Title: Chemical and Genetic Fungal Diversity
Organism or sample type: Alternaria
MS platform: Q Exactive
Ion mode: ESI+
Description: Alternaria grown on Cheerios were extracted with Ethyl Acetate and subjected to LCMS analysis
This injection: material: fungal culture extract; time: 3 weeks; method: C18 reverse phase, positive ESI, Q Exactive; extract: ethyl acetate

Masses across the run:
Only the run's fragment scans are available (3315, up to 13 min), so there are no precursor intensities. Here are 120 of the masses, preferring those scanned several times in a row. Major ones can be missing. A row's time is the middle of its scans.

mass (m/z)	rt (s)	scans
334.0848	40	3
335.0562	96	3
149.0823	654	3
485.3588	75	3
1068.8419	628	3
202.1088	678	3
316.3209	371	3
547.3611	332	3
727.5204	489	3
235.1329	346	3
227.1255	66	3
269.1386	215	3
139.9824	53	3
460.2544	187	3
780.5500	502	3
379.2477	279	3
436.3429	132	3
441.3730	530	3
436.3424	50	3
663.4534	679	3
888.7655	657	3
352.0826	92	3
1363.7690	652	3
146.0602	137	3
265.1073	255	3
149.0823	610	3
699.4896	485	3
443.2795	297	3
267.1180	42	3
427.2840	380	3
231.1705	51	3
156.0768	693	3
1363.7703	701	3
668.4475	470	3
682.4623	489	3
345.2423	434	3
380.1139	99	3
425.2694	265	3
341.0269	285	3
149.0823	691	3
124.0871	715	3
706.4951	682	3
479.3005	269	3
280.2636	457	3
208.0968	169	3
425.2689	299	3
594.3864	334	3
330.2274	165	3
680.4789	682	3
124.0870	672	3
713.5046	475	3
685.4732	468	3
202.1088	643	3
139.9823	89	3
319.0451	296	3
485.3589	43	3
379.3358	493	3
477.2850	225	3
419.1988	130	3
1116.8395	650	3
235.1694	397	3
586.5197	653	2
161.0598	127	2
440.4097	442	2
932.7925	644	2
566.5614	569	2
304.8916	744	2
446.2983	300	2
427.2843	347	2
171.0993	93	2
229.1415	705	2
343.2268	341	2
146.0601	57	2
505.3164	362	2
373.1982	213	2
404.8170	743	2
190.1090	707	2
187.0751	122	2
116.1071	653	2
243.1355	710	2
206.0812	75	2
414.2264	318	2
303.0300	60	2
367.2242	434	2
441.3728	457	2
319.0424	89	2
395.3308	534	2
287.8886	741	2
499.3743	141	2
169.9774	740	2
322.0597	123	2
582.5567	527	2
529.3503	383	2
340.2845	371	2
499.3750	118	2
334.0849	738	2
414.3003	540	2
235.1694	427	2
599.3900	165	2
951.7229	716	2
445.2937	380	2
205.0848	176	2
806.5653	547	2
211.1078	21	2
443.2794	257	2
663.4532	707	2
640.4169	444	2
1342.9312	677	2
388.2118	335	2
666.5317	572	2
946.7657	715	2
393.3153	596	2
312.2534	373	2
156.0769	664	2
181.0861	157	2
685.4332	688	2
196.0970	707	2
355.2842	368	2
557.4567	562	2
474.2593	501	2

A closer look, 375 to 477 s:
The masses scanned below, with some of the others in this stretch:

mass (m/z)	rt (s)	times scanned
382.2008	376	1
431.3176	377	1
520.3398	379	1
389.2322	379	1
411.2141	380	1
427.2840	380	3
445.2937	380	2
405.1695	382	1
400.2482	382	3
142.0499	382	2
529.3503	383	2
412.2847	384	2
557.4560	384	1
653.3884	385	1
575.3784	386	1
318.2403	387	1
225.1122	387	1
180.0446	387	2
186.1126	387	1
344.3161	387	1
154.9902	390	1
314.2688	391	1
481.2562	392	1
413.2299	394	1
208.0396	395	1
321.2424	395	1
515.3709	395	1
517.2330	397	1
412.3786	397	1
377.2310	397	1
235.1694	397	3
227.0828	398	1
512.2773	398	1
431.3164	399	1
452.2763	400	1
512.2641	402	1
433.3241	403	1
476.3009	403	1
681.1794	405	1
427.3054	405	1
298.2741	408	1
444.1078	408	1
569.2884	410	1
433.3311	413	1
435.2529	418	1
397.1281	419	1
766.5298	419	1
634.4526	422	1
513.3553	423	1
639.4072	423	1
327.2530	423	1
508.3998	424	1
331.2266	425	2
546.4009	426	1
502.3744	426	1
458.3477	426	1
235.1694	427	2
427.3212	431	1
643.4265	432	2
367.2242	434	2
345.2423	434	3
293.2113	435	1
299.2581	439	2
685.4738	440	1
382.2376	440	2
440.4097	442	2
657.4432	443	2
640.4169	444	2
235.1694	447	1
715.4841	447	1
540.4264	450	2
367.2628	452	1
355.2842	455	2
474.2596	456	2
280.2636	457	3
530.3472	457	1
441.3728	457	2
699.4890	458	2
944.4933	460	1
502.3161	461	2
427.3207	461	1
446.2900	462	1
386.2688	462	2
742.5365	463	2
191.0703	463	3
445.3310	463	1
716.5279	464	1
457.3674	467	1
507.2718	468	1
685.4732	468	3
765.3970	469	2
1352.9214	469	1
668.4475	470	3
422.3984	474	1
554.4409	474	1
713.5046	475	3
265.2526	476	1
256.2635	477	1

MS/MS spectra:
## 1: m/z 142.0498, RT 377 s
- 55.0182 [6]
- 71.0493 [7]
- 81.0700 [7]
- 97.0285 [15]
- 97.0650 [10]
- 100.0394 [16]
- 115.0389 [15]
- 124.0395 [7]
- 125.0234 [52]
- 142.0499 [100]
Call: Ion formula C6H8NO3+; adduct and structure open. This scan alone may not settle the call.
Fragment ions: 142.0499: precursor | 125.0234: C6H5O3+ | 124.0395: C6H6NO2+ | 115.0389: C5H7O3+ | 100.0394: C4H6NO2+ | 97.0285: C5H5O2+ | 71.0493: C4H7O+ | 55.0182: C3H3O+

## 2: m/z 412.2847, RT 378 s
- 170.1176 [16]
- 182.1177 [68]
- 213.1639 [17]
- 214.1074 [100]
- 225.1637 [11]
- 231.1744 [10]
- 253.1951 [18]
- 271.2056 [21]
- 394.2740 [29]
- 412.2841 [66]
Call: Ion formula C26H38NO3+; adduct and structure open. Likely class: Prenol lipids.
Fragment ions: 412.2841: precursor | 394.2740: C26H36NO2+ | 271.2056: C19H27O+ | 253.1951: C19H25+ | 231.1744: C16H23O+ | 225.1637: C17H21+ | 213.1639: C16H21+ | 182.1177: C10H16NO2+ | 170.1176: C9H16NO2+

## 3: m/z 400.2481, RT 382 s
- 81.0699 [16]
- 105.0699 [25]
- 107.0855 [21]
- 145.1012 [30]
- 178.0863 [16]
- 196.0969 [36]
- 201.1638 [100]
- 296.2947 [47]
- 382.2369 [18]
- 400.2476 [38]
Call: Likely Altersetin, CC=CC=CC1C=CC2CC(C)CCC2C1(C)C(O)=C1C(=O)NC(C(C)O)C1=O (C24H33NO4, [M+H]+). Likely class: Pyrrolines.
Fragment ions: 400.2476: precursor | 382.2369: C24H32NO3+ | 201.1638: C15H21+ | 196.0969: C10H14NO3+ | 178.0863: C10H12NO2+ | 145.1012: C11H13+ | 107.0855: C8H11+ | 105.0699: C8H9+ | 81.0699: C6H9+
Ranked candidates for C24H33NO4 [M+H]+: Altersetin, CC=CC=CC1C=CC2CC(C)CCC2C1(C)C(O)=C1C(=O)NC(C(C)O)C1=O: 80% | CC=CC=CC1C=CC2CC(C)CCC2C1(C)C(O)=C1C(=O)C(CO)N(C)C1=O: 10% | other: 10%

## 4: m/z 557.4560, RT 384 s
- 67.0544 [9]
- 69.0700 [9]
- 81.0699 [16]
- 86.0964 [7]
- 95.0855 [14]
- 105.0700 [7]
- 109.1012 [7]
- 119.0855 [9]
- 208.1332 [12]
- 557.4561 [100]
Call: By mass alone: 119.0855 C9H11+, 109.1012 C8H13+, 105.0700 C8H9+, 95.0855 C7H11+, 86.0964 C5H12N+, 81.0699 C6H9+, 69.0700 C5H9+, 67.0544 C5H7+. Formula: undetermined. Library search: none.

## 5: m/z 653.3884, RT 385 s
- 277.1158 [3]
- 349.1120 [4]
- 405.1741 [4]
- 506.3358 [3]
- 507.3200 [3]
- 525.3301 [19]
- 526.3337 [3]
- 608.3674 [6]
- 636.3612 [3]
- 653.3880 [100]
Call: C34H54N4NaO7+; most likely C34H54N4O7 as [M+Na]+. No structure assigned.
Fragment ions: 653.3880: precursor | 636.3612: C34H51N3NaO7+ | 608.3674: C33H51N3NaO6+ | 506.3358: C29H45N3NaO3+ | 405.1741: C17H26N4NaO6+ | 349.1120: C13H18N4NaO6+ | 277.1158: C12H18N2NaO4+

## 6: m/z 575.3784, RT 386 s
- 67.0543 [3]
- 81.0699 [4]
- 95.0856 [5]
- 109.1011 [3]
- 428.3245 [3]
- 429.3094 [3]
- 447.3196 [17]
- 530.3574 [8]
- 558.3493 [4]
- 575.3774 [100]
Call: C29H52N4NaO6+; most likely C29H52N4O6 as [M+Na]+. No structure assigned.
Fragment ions: 575.3774: precursor | 530.3574: C28H49N3NaO5+ | 429.3094: C24H42N2NaO3+ | 428.3245: C24H43N3NaO2+ | 109.1011: C8H13+ | 95.0856: C7H11+ | 81.0699: C6H9+ | 67.0543: C5H7+

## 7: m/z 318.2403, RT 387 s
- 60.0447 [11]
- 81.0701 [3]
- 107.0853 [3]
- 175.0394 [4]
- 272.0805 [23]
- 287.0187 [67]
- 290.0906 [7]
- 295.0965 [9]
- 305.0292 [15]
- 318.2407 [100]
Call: Ion formula C18H33NNaO2+; adduct and structure open. This ion alone may not settle the call.

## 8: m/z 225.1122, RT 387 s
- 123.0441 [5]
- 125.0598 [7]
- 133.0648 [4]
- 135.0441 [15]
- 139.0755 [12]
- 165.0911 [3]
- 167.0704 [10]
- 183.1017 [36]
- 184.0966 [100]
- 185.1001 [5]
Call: C12H17O4+; most likely C12H16O4 as [M+H]+. No structure assigned. Much of the strong signal is not assigned to this ion.

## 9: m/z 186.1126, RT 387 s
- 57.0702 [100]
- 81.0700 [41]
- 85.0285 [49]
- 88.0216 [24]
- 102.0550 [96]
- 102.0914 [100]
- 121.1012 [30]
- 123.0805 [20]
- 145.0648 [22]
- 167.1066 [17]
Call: C9H16NO3+; most likely C9H15NO3 as [M+H]+. No structure assigned.
Fragment ions: 123.0805: C8H11O+ | 102.0914: C5H12NO+ | 102.0550: C4H8NO2+ | 85.0285: C4H5O2+ | 81.0700: C6H9+ | 57.0702: C4H9+
Ranked candidates for C9H15NO3 [M+H]+: CC(=O)CC(=O)NC(=O)CC(C)C (in silico): 7% | 2-methyl-N-(3-oxobutanoyl)butanamide, CCC(C)C(=O)NC(=O)CC(C)=O: 6% | N-(3-oxobutanoyl)pentanamide, CCCCC(=O)NC(=O)CC(C)=O: 4% | other: 83%

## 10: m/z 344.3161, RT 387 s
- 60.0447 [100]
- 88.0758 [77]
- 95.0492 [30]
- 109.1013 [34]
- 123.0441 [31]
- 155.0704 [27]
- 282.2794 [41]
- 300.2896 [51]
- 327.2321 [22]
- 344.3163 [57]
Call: Ion formula C20H42NO3+; adduct and structure open. This scan alone may not settle the call.
Fragment ions: 344.3163: precursor | 300.2896: C18H38NO2+ | 282.2794: C18H36NO+ | 109.1013: C8H13+ | 95.0492: C6H7O+ | 88.0758: C4H10NO+ | 60.0447: C2H6NO+
Ranked candidates for C20H41NO3 [M+H]+: 4-(hydroxymethyl)-2-methyl-6-tetradecyl-1,3-oxazinan-5-ol, CCCCCCCCCCCCCCC1OC(C)NC(CO)C1O: 35% | other: 65%

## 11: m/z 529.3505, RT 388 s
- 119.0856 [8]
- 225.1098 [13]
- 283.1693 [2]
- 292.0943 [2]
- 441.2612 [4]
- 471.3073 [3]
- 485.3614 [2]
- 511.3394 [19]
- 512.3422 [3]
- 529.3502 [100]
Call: C30H50NaO6+; most likely C30H50O6 as [M+Na]+. No structure assigned.
Fragment ions: 529.3502: precursor | 511.3394: C30H48NaO5+ | 485.3614: C29H50NaO4+ | 471.3073: C27H44NaO5+ | 441.2612: C25H38NaO5+ | 283.1693: C19H23O2+ | 225.1098: C10H18NaO4+ | 119.0856: C9H11+

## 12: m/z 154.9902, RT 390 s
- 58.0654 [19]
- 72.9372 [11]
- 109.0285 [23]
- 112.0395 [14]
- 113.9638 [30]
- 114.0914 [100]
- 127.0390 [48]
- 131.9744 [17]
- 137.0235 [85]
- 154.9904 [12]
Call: Probably not a sample metabolite as such: iron adduct ion, FeC4H7N2O+. This scan alone may not settle the call.

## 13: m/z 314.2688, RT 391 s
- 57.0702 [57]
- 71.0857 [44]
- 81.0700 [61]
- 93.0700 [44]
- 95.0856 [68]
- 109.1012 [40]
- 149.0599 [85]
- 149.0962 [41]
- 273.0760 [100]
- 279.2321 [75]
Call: C18H36NO3+; most likely C18H32O3 as [M+NH4]+. No structure assigned.
Fragment ions: 279.2321: C18H31O2+ | 149.0962: C10H13O+ | 109.1012: C8H13+ | 95.0856: C7H11+ | 93.0700: C7H9+ | 81.0700: C6H9+ | 71.0857: C5H11+ | 57.0702: C4H9+

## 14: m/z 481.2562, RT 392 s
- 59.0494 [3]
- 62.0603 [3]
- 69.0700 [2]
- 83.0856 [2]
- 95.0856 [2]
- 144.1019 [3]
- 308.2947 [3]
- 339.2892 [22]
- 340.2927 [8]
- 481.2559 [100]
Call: Ion formula C27H38NaO6+; adduct and structure open. This ion alone may not settle the call.

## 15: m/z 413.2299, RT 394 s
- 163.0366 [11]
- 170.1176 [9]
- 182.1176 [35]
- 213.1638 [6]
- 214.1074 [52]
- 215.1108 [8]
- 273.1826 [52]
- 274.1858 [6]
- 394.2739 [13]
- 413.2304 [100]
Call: Ion formula C23H34NaO5+; adduct and structure open. This scan alone may not settle the call.

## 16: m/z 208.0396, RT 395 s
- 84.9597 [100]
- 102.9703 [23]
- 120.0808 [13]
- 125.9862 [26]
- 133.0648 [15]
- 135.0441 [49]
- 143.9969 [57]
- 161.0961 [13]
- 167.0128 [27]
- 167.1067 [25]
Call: Probably not a sample metabolite as such: calcium adduct ion, CaC7H10N3O2+. This scan alone may not settle the call.

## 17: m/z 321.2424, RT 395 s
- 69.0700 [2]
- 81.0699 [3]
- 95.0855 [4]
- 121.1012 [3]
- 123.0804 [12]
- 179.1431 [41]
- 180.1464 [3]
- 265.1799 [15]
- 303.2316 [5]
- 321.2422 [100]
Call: A weak lead: FA 20:4;O, C20H32O3, [M+H]+.
Fragment ions: 321.2422: precursor | 303.2316: C20H31O2+ | 265.1799: C16H25O3+ | 179.1431: C12H19O+ | 123.0804: C8H11O+ | 121.1012: C9H13+ | 95.0855: C7H11+ | 81.0699: C6H9+ | 69.0700: C5H9+

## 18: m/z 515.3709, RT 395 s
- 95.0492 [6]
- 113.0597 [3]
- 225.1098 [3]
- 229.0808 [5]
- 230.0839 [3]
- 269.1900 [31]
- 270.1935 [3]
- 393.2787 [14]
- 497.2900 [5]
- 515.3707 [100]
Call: C30H52NaO5+; most likely C30H52O5 as [M+Na]+. No structure assigned.
Fragment ions: 515.3707: precursor | 269.1900: C19H25O+ | 225.1098: C10H18NaO4+ | 113.0597: C6H9O2+ | 95.0492: C6H7O+
Ranked candidates for C30H52O5 [M+Na]+: CC(C)=CCCC(C)=CCCC(C)(O)C1CCC(C2(C)CCC(C3(C)CCC(C(C)(C)O)O3)O2)O1: 21% | other: 79%

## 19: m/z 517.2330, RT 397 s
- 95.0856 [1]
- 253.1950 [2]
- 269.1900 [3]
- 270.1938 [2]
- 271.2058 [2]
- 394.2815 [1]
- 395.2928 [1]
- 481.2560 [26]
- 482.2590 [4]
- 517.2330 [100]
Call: C27H39ClNaO6+; most likely C27H39ClO6 as [M+Na]+. No structure assigned.
Fragment ions: 517.2330: precursor | 481.2560: C27H38NaO6+ | 271.2058: C19H27O+ | 269.1900: C19H25O+ | 253.1950: C19H25+

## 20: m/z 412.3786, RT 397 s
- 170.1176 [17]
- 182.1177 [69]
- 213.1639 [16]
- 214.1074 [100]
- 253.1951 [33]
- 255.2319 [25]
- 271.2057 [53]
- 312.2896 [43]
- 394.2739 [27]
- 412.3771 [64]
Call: Tentative composition C25H50NO3+.

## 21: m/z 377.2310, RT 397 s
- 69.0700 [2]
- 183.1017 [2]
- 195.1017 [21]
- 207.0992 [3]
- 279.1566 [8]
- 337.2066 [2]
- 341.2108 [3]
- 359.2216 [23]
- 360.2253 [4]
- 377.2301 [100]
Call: Tentative composition C20H34NaO5+.

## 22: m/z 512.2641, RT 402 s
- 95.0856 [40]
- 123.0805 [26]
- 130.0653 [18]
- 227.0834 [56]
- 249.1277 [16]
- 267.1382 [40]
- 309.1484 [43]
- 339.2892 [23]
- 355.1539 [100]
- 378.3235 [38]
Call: By mass alone: 130.0653 C9H8N+, 123.0805 C8H11O+, 95.0856 C7H11+. Formula: undetermined. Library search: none.

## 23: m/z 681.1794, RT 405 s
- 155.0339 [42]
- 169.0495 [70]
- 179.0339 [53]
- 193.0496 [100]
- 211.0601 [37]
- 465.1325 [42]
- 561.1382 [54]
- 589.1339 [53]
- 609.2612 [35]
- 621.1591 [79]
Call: C34H33O15+; most likely C34H32O15 as [M+H]+. No structure assigned. Likely class: Benzopyrans.
Fragment ions: 621.1591: C32H29O13+ | 589.1339: C31H25O12+ | 561.1382: C30H25O11+ | 465.1325: C29H21O6+ | 211.0601: C10H11O5+ | 193.0496: C10H9O4+ | 179.0339: C9H7O4+ | 169.0495: C8H9O4+ | 155.0339: C7H7O4+
Ranked candidates for C34H32O15 [M+H]+: COC(=O)C12Oc3c(c(O)cc(C)c3-c3ccc4c(c3O)C(=O)C3C(=O)CC(C)C(O)C3(C(=O)OC)O4)C(=O)C1C(=O)CCC2OC(C)=O: 20% | COC(=O)C12Oc3cc(C)c(-c4ccc(O)c5c4OC4(C(=O)OC)C(C(=O)CC(C)C4OC(C)=O)C5=O)c(O)c3C(=O)C1C(=O)CCC2O: 11% | other: 69%

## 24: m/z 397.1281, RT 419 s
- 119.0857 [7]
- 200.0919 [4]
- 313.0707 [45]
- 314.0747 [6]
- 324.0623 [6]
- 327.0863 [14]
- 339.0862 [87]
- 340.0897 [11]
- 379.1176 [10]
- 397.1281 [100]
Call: Ion formula C22H21O7+; adduct and structure open. Likely class: Anthracenes.
Fragment ions: 397.1281: precursor | 379.1176: C22H19O6+ | 339.0862: C19H15O6+ | 327.0863: C18H15O6+ | 313.0707: C17H13O6+ | 119.0857: C9H11+

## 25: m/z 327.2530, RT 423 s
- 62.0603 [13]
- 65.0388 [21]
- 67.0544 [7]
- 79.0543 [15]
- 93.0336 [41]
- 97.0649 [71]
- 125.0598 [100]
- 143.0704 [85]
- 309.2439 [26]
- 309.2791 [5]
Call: C19H35O4+; most likely C19H34O4 as [M+H]+. No structure assigned.
Fragment ions: 143.0704: C7H11O3+ | 125.0598: C7H9O2+ | 97.0649: C6H9O+ | 93.0336: C6H5O+ | 79.0543: C6H7+ | 67.0544: C5H7+ | 65.0388: C5H5+

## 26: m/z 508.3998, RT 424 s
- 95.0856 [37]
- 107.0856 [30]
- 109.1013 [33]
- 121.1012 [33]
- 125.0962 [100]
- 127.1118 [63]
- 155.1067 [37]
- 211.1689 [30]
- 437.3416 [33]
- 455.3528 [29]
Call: Ion formula C30H54NO5+; adduct and structure open.
Fragment ions: 455.3528: C30H47O3+ | 437.3416: C30H45O2+ | 211.1689: C13H23O2+ | 155.1067: C9H15O2+ | 127.1118: C8H15O+ | 125.0962: C8H13O+ | 121.1012: C9H13+ | 109.1013: C8H13+ | 107.0856: C8H11+ | 95.0856: C7H11+

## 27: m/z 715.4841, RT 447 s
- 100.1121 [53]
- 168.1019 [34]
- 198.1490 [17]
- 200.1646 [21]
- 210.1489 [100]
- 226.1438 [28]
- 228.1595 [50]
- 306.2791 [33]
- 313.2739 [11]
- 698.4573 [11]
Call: C36H67N4O10+; most likely C36H63N3O10 as [M+NH4]+. No structure assigned. Likely class: Peptidomimetics.
Fragment ions: 698.4573: C36H64N3O10+ | 313.2739: C19H37O3+ | 306.2791: C20H36NO+ | 228.1595: C12H22NO3+ | 226.1438: C12H20NO3+ | 210.1489: C12H20NO2+ | 200.1646: C11H22NO2+ | 198.1490: C11H20NO2+ | 168.1019: C9H14NO2+ | 100.1121: C6H14N+

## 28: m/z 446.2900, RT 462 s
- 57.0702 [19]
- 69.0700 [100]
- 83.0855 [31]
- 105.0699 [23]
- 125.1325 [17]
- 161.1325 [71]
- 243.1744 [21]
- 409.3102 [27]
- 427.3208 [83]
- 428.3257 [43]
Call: C26H40NO5+; most likely C26H39NO5 as [M+H]+. No structure assigned.
Fragment ions: 243.1744: C17H23O+ | 161.1325: C12H17+ | 125.1325: C9H17+ | 105.0699: C8H9+ | 83.0855: C6H11+ | 69.0700: C5H9+ | 57.0702: C4H9+

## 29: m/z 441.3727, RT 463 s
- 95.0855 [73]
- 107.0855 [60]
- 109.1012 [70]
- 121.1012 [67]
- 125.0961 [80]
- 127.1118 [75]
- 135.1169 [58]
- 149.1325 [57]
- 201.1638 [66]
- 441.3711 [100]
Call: Formula C30H48O2, ion [M+H]+. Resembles 22-Hydoxy-2-hopen-1-one (CC(C)(O)C1CCC2(C)C1CCC1(C)C2CCC2C3(C)C(=O)C=CC(C)(C)C3CCC21C) but not peak for peak; possibly an isomer.
Fragment ions: 441.3711: precursor | 201.1638: C15H21+ | 149.1325: C11H17+ | 135.1169: C10H15+ | 125.0961: C8H13O+ | 121.1012: C9H13+ | 109.1012: C8H13+ | 107.0855: C8H11+ | 95.0855: C7H11+

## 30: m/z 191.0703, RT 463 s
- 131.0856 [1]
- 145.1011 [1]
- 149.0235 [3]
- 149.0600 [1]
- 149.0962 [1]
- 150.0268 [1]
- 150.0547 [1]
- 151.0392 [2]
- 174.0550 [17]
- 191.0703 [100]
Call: Probably not a sample metabolite as such: calcium adduct ion, CaC5H15N2O3+.

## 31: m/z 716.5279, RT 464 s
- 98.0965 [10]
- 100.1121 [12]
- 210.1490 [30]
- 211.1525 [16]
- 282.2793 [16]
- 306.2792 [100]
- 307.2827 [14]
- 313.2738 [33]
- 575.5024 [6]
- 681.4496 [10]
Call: By mass alone: 100.1121 C6H14N+, 98.0965 C6H12N+. Formula: undetermined. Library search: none.

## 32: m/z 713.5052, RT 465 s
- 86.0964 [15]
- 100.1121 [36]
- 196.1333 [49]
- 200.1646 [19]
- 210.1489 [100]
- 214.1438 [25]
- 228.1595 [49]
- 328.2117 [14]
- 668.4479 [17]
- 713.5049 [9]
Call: Neutral losses: C2H7N to 668.4479. By mass alone: 100.1121 C6H14N+, 86.0964 C5H12N+. Tentative formulas, best first: C37H69N4O9+, score 0.26. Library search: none.

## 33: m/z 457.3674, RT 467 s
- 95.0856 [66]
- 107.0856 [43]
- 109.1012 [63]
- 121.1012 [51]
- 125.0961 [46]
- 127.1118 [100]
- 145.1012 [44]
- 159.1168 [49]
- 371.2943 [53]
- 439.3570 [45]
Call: Level 3: related to the [M+H]+ ion of 22-Hydoxy-2-hopen-1-one, CC(C)(O)C1CCC2(C)C1CCC1(C)C2CCC2C3(C)C(=O)C=CC(C)(C)C3CCC21C, with +O (+15.9949 Da). Formula C30H48O3, [M+H]+. The formula is firmer than the structure.
Fragment ions: 439.3570: C30H47O2+ | 159.1168: C12H15+ | 145.1012: C11H13+ | 125.0961: C8H13O+ | 121.1012: C9H13+ | 109.1012: C8H13+ | 107.0856: C8H11+ | 95.0856: C7H11+

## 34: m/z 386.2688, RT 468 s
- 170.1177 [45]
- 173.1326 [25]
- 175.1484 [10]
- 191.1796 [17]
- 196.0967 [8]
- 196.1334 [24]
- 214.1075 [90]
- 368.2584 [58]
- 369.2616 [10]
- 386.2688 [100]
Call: C24H36NO3+; most likely C24H35NO3 as [M+H]+. No structure assigned.
Fragment ions: 386.2688: precursor | 368.2584: C24H34NO2+ | 196.1334: C11H18NO2+ | 196.0967: C10H14NO3+ | 191.1796: C14H23+ | 175.1484: C13H19+ | 173.1326: C13H17+ | 170.1177: C9H16NO2+

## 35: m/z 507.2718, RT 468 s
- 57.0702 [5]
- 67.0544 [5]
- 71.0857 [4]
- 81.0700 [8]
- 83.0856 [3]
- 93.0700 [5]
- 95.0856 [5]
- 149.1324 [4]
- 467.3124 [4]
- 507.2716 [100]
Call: Tentative composition C29H40NaO6+. This ion alone may not settle the call.
Fragment ions: 507.2716: precursor | 149.1324: C11H17+ | 95.0856: C7H11+ | 93.0700: C7H9+ | 83.0856: C6H11+ | 81.0700: C6H9+ | 71.0857: C5H11+ | 67.0544: C5H7+ | 57.0702: C4H9+

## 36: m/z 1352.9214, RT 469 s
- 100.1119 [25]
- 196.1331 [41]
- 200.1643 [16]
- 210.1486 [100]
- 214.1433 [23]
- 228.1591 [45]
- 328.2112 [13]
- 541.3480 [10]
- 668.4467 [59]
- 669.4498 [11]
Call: [2M+NH4]+ of C35H61N3O9; a weak lead is CCC(C)C1C(=O)OC(C(C)C)C(=O)N(C)C(CC(C)C)C(=O)OC(C(C)C)C(=O)N(C)C(C(C)C)C(=O)OC(C(C)C)C(=O)N1C or something close to it. Likely class: Peptidomimetics. This ion alone may not settle the call.
Fragment ions: 328.2112: C17H30NO5+ | 228.1591: C12H22NO3+ | 214.1433: C11H20NO3+ | 210.1486: C12H20NO2+ | 200.1643: C11H22NO2+ | 196.1331: C11H18NO2+ | 100.1119: C6H14N+

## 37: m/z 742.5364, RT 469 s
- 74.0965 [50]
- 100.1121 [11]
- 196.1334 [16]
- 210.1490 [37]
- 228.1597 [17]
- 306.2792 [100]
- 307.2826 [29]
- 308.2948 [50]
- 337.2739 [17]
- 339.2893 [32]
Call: Tentative composition C41H77NO8P+.
Fragment ions: 339.2893: C21H39O3+ | 337.2739: C21H37O3+ | 308.2948: C20H38NO+ | 306.2792: C20H36NO+ | 228.1597: C12H22NO3+ | 210.1490: C12H20NO2+ | 196.1334: C11H18NO2+ | 100.1121: C6H14N+ | 74.0965: C4H12N+
Ranked candidates for C41H76NO8P [M+H]+: LNAPE 18:1/N-18:2, CCCCCC=CCC=CCCCCCCCC(=O)NCCOP(=O)(O)OCC(O)COC(=O)CCCCCCCC=CCCCCCCCC: 19% | other: 81%

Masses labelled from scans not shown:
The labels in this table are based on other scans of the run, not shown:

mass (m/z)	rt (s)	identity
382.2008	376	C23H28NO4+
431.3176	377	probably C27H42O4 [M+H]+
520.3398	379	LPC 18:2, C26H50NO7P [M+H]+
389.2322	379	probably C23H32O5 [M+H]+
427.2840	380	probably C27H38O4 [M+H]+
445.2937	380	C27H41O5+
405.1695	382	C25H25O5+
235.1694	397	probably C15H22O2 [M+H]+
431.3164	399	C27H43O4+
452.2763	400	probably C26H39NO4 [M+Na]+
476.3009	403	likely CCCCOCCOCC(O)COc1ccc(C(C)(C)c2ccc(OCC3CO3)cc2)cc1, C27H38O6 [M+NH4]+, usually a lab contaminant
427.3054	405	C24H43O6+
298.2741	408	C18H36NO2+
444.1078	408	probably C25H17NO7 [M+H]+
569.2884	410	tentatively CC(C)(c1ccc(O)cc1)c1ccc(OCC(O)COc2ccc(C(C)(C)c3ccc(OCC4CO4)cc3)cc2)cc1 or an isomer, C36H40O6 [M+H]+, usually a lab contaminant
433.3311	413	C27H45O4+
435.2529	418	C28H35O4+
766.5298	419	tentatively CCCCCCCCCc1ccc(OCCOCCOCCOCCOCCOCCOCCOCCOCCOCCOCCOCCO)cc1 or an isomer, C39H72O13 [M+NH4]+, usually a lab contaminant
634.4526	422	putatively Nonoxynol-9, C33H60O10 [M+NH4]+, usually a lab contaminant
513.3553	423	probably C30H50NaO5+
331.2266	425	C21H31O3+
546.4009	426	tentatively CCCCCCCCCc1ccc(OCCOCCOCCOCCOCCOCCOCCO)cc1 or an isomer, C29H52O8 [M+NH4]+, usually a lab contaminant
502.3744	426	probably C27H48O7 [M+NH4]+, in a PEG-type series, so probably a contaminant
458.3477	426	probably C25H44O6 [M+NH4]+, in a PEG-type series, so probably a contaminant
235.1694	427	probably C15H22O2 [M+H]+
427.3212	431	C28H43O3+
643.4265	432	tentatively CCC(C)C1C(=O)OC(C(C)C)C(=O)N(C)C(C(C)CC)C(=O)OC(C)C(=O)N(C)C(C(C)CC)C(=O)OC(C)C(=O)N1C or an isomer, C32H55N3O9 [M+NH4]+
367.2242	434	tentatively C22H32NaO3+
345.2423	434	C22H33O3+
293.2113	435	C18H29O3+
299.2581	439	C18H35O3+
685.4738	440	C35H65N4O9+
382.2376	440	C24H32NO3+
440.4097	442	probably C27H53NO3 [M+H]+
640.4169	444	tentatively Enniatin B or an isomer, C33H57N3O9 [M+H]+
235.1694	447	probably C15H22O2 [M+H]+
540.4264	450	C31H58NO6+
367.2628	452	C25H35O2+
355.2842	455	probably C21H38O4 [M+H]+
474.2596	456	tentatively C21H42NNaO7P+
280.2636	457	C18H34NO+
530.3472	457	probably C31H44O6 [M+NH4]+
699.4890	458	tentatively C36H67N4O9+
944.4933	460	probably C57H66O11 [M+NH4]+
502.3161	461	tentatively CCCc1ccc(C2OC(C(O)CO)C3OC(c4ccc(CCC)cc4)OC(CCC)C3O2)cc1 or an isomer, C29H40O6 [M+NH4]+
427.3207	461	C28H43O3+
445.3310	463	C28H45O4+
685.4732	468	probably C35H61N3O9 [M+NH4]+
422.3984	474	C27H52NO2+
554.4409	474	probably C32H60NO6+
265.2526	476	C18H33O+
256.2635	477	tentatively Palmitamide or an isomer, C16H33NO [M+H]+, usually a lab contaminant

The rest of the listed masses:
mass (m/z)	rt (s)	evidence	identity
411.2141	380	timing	probably [M+Na]+ of the molecule that gives 389.2322 (C23H32O5)
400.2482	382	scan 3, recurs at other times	likely Altersetin, C24H33NO4 [M+H]+ (perhaps background, or a peak's tail)
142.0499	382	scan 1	probably C6H8NO3+
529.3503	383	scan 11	probably C30H50O6 [M+Na]+
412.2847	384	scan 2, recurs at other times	C26H38NO3+ (perhaps background, or a peak's tail)
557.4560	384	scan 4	unlabelled
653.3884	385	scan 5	probably C34H54N4O7 [M+Na]+
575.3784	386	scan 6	probably C29H52N4O6 [M+Na]+
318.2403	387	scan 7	probably C18H33NNaO2+
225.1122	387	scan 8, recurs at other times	probably C12H16O4 [M+H]+ (the spectrum may be mixed) (perhaps background, or a peak's tail)
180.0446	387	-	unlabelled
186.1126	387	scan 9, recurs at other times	probably C9H15NO3 [M+H]+ (perhaps background, or a peak's tail)
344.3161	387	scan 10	probably C20H42NO3+
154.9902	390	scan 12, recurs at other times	probably an iron adduct ion (perhaps background, or a peak's tail)
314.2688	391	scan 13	probably C18H32O3 [M+NH4]+
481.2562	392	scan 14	probably C27H38NaO6+
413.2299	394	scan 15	probably C23H34NaO5+
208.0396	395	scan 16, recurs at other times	probably a calcium adduct ion (perhaps background, or a peak's tail)
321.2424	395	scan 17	tentatively FA 20:4;O, C20H32O3 [M+H]+
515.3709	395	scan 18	probably C30H52O5 [M+Na]+
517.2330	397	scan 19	probably C27H39ClO6 [M+Na]+
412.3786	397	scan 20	tentatively C25H50NO3+
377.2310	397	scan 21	tentatively C20H34NaO5+
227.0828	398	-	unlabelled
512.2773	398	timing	probably [M+NH4]+ of the molecule that gives 517.2330 (C27H39ClO6)
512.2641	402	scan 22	unlabelled
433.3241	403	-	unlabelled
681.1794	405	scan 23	probably C34H32O15 [M+H]+
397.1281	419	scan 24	C22H21O7+
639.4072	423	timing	probably [M+Na]+ of the molecule that gives 634.4526 (putatively Nonoxynol-9), usually a lab contaminant
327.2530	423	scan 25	probably C19H34O4 [M+H]+
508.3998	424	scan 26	C30H54NO5+
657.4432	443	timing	probably [M+NH4]+ of the molecule that gives 640.4169 (tentatively Enniatin B or an isomer)
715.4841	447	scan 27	probably C36H63N3O10 [M+NH4]+
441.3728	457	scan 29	tentatively 22-Hydoxy-2-hopen-1-one or an isomer, C30H48O2 [M+H]+
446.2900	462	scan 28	probably C26H39NO5 [M+H]+
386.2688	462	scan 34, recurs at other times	probably C24H35NO3 [M+H]+ (perhaps background, or a peak's tail)
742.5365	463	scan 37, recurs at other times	tentatively C41H77NO8P+ (perhaps background, or a peak's tail)
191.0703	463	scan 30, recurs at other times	probably a calcium adduct ion (perhaps background, or a peak's tail)
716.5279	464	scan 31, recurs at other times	unlabelled (perhaps background, or a peak's tail)
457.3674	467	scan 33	probably C30H48O3 [M+H]+
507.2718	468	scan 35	tentatively C29H40NaO6+
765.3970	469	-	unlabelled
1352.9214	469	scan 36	tentatively CCC(C)C1C(=O)OC(C(C)C)C(=O)N(C)C(CC(C)C)C(=O)OC(C(C)C)C(=O)N(C)C(C(C)C)C(=O)OC(C(C)C)C(=O)N1C or an isomer, C35H61N3O9 [2M+NH4]+
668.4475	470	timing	probably [M+H]+ of the molecule that gives 685.4732 (C35H61N3O9)
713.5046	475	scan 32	unlabelled

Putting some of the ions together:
- At 379 s, 2 masses probably come from one molecule, C23H32O5: 389.2322 [M+H]+ and 411.2141 [M+Na]+.
- At 397 s, 2 masses probably come from one molecule, C27H39ClO6: 517.2330 [M+Na]+ and 512.2773 [M+NH4]+.
- At 422 s, 2 masses probably come from one molecule, putatively Nonoxynol-9 (C33H60O10), usually a lab contaminant: 634.4526 [M+NH4]+ and 639.4072 [M+Na]+.
- At 444 s, 2 masses probably come from one molecule, tentatively Enniatin B or an isomer (C33H57N3O9): 640.4169 [M+H]+ and 657.4432 [M+NH4]+.
- At 468 s, 2 masses probably come from one molecule, C35H61N3O9: 685.4732 [M+NH4]+ and 668.4475 [M+H]+.